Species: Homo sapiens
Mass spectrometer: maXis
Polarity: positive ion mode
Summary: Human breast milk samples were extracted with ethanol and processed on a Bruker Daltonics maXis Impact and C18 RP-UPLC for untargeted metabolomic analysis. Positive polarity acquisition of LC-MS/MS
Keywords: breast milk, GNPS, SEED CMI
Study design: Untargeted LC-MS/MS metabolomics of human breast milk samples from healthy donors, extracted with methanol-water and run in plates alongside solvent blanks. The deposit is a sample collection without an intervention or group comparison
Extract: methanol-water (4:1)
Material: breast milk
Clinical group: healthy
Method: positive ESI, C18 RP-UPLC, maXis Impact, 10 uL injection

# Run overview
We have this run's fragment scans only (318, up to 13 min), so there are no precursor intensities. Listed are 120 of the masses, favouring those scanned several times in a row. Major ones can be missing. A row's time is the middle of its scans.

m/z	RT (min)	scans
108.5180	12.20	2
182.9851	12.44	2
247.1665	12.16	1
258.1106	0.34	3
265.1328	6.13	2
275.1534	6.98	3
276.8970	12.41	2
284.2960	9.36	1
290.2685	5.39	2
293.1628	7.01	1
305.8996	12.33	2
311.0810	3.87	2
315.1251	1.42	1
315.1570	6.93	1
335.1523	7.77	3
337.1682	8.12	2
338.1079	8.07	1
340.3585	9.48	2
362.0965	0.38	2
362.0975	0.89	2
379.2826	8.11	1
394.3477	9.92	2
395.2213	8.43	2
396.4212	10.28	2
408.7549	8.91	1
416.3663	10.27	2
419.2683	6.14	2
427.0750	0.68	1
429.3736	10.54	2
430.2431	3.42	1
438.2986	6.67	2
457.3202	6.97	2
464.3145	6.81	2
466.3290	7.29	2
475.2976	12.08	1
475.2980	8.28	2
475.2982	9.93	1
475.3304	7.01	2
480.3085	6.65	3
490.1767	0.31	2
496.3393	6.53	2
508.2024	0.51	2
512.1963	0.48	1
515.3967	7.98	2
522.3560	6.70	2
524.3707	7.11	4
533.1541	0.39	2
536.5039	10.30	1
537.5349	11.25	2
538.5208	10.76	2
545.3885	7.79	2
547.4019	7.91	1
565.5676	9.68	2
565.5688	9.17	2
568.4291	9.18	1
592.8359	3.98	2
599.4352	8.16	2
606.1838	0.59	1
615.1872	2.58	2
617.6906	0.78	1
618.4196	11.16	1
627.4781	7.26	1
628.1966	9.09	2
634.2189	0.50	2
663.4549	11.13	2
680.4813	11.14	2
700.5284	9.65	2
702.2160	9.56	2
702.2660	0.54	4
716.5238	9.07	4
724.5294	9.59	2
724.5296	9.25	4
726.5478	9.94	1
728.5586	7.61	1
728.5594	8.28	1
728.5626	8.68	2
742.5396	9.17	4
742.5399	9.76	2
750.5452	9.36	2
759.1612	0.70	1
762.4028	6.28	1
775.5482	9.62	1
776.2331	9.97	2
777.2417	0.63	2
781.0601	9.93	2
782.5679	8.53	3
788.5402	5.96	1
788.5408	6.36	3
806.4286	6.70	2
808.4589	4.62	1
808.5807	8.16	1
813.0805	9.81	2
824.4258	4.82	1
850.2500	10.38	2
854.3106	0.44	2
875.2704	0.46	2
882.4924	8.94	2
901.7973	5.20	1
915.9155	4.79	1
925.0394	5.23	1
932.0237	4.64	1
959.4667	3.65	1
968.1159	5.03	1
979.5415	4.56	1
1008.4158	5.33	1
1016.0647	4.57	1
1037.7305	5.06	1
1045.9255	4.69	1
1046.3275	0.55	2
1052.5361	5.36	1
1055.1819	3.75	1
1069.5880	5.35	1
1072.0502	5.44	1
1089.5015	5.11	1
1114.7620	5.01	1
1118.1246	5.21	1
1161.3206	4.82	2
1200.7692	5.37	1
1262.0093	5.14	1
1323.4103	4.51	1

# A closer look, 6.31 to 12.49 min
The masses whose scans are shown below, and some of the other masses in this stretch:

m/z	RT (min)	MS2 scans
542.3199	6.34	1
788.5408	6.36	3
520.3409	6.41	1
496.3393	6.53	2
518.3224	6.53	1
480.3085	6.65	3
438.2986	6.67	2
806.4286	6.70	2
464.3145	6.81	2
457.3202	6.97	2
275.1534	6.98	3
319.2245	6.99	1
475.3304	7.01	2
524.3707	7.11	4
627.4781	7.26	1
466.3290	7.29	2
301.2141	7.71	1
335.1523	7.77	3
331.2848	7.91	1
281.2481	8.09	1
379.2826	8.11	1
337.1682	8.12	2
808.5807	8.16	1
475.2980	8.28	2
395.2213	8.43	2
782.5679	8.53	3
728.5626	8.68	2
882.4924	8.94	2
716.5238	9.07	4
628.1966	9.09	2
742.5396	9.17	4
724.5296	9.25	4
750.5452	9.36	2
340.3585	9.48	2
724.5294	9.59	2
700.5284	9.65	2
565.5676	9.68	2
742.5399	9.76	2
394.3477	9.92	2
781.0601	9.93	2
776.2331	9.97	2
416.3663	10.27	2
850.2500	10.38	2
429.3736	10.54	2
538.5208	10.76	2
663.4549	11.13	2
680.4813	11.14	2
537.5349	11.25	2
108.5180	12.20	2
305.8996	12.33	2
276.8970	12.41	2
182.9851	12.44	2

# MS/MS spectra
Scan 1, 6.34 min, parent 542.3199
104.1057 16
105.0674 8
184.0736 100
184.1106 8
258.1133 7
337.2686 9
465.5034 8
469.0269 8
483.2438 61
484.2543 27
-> Ion formula C26H50NNaO7P+; adduct and structure open. This scan alone may not settle the call.

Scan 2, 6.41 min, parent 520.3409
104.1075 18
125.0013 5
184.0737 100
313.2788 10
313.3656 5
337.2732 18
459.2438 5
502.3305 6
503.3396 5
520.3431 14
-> A weak lead: LPC 18:2, C26H50NO7P, [M+H]+.
Fragment ions:
520.3431 = precursor
502.3305 = C26H49NO6P+ (H2O lost)
337.2732 = C21H37O3+
184.0737 = C5H15NO4P+
104.1075 = C5H14NO+

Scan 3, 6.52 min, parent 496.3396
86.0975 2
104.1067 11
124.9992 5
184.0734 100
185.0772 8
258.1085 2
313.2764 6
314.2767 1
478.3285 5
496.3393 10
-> Level 3: LPC 16:0 | C24H50NO7P | [M+H]+.
Fragment ions:
496.3393 = precursor
478.3285 = C24H49NO6P+ (H2O lost)
184.0734 = C5H15NO4P+
124.9992 = C2H6O4P+
104.1067 = C5H14NO+

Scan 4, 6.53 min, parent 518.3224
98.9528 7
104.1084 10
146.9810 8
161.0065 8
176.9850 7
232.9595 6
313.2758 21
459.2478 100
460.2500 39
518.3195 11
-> Elutes with scan 3, and together they fit one molecule, C24H50NO7P, as [M+H]+ there and [M+Na]+ here. A weak lead: LPC 16:0, C24H50NO7P, [M+Na]+. This scan alone may not settle the call.
Fragment ions:
518.3195 = precursor
459.2478 = C21H41NaO7P+ (C3H9N lost)
313.2758 = C22H35N+•
146.9810 = C2H5NaO4P+

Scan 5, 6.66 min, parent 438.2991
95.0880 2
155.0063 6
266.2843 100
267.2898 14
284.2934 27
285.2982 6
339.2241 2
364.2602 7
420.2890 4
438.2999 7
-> A weak lead: LPE O-16:1, C21H44NO6P, [M+H]+. This scan alone may not settle the call.
Fragment ions:
438.2999 = precursor
420.2890 = C21H43NO5P+ (H2O lost)
364.2602 = C18H39NO4P+ (C3H6O2 lost)
266.2843 = C18H36N+

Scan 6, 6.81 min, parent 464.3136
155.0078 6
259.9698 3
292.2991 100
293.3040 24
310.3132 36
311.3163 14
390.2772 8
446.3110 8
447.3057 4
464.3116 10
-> Likely formula C23H46NO6P ([M+H]+, ion C23H47NO6P+). Class: Glycerophospholipids. This scan alone may not settle the call.
Fragment ions:
464.3116 = precursor
390.2772 = C20H41NO4P+ (C3H6O2 lost)
292.2991 = C20H38N+

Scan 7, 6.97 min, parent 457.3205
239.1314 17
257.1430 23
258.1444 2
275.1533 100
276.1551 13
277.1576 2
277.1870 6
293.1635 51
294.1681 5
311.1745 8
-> Candidate ion formulas, none certain: C23H45N4O3S+ 0.50. The first would be C23H44N4O3S as [M+H]+. Under C23H45N4O3S+: peaks explained: 293.1635 C11H25N4O3S+, 275.1533 C11H23N4O2S+, 257.1430 C11H21N4OS+.

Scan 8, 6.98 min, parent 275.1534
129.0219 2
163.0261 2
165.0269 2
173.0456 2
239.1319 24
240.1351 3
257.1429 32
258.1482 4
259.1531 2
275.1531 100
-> Neutral losses: H2O to 257.1429, 2 H2O to 239.1319.

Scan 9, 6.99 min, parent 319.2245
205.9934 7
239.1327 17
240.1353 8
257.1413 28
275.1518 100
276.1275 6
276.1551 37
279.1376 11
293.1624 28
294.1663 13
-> Ion formula C18H32NaO3+; adduct and structure open. This ion alone may not settle the call. Some main peaks are unassigned, so the spectrum may be mixed.

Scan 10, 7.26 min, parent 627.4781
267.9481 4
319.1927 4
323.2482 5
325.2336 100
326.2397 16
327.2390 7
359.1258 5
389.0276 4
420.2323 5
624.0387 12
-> Best ion formula, uncertain: C34H68NaO8+. This scan alone may not settle the call.

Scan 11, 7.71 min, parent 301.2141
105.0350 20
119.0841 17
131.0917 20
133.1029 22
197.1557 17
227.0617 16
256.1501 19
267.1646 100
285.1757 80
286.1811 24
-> Best ion formula, uncertain: C18H30NaO2+. This scan alone may not settle the call. Some main peaks are unassigned, so the spectrum may be mixed.

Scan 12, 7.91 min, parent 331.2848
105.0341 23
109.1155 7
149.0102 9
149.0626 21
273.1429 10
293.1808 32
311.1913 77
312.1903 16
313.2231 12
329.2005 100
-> Ion formula C19H39O4+; adduct and structure open. This scan alone may not settle the call. Some main peaks are unassigned, so the spectrum may be mixed.

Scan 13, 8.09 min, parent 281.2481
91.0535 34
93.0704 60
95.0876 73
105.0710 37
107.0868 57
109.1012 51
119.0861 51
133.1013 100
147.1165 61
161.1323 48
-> Ion formula C18H33O2+; adduct and structure open. This scan alone may not settle the call.
Fragment ions:
147.1165 = C11H15+
133.1013 = C10H13+
119.0861 = C9H11+
109.1012 = C8H13+
93.0704 = C7H9+
91.0535 = C7H7+

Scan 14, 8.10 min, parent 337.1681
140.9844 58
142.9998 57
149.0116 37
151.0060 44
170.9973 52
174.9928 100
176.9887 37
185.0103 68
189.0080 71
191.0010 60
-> Reads as metal adduct ion. This scan alone may not settle the call.

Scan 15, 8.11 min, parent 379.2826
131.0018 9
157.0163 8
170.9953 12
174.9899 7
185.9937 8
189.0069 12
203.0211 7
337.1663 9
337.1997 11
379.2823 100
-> Ion formula C21H40NaO4+; adduct and structure open. This ion alone may not settle the call.

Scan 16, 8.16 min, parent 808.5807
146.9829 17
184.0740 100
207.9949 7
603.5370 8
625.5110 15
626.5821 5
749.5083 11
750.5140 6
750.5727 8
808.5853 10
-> Best ion formula, uncertain: C44H84NNaO8P+. Class: Glycerophospholipids. This scan alone may not settle the call.
Fragment ions:
808.5853 = precursor
749.5083 = C41H75NaO8P+ (C3H9N lost)

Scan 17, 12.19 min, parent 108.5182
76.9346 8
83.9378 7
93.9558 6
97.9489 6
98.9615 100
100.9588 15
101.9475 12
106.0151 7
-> Reads as inorganic or metal-containing ion.

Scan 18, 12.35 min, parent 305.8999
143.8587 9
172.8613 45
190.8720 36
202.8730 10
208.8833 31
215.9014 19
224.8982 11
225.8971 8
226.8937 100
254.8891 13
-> Reads as inorganic or metal-containing ion.

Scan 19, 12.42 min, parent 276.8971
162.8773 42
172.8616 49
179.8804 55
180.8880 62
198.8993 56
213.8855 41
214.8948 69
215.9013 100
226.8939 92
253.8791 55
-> Reads as inorganic or metal-containing ion.

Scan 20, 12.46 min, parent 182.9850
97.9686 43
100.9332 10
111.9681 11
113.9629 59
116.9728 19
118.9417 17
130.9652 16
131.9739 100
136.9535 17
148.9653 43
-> Reads as inorganic or metal-containing ion.

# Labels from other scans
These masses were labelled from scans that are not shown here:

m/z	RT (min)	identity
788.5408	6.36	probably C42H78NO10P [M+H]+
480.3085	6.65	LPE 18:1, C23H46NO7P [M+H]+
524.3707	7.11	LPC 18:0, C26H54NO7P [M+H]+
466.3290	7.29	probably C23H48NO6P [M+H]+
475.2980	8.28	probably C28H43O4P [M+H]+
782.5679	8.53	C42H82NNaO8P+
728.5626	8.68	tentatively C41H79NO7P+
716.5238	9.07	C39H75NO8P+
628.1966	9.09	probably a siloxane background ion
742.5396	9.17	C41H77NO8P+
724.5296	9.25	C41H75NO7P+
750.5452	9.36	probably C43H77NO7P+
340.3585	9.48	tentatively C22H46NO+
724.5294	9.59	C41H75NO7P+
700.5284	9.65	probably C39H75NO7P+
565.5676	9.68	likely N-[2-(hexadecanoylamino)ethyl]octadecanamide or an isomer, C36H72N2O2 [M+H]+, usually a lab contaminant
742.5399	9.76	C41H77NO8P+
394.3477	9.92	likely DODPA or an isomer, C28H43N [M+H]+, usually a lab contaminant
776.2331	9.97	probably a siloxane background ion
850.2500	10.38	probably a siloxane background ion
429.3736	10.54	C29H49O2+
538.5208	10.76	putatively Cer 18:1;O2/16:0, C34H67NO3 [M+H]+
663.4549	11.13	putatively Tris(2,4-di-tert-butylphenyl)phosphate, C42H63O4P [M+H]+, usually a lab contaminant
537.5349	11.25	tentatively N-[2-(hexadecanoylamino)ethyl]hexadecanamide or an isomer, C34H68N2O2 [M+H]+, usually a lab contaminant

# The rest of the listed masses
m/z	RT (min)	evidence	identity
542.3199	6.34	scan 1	probably C26H50NNaO7P+
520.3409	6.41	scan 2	tentatively LPC 18:2, C26H50NO7P [M+H]+
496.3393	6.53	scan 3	LPC 16:0, C24H50NO7P [M+H]+
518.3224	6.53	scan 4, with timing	probably [M+Na]+ of the molecule that gives 496.3393 (LPC 16:0)
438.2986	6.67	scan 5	tentatively LPE O-16:1, C21H44NO6P [M+H]+
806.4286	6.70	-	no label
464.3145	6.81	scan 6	probably C23H46NO6P [M+H]+
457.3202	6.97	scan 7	no label
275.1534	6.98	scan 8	no label
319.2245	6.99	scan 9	probably C18H32NaO3+ (the spectrum may be mixed)
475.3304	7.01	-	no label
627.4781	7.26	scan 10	tentatively C34H68NaO8+
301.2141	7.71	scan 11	tentatively C18H30NaO2+ (the spectrum may be mixed)
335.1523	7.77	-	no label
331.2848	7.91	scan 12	probably C19H39O4+ (the spectrum may be mixed)
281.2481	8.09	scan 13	probably C18H33O2+
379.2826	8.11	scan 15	probably C21H40NaO4+
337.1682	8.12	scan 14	probably a metal adduct ion
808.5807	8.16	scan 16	tentatively C44H84NNaO8P+
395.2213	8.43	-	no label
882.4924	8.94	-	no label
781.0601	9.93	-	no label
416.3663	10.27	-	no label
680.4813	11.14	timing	probably [M+NH4]+ of the molecule that gives 663.4549 (putatively Tris(2,4-di-tert-butylphenyl)phosphate), usually a lab contaminant
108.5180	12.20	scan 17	probably an inorganic or metal-containing ion
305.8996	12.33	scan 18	probably an inorganic or metal-containing ion
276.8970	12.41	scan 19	probably an inorganic or metal-containing ion
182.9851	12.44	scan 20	probably an inorganic or metal-containing ion

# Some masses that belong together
- At 6.53 min, 2 masses probably come from one molecule, LPC 16:0 (C24H50NO7P): 496.3393 [M+H]+ and 518.3224 [M+Na]+.
- At 11.13 min, 2 masses probably come from one molecule, putatively Tris(2,4-di-tert-butylphenyl)phosphate (C42H63O4P), usually a lab contaminant: 663.4549 [M+H]+ and 680.4813 [M+NH4]+.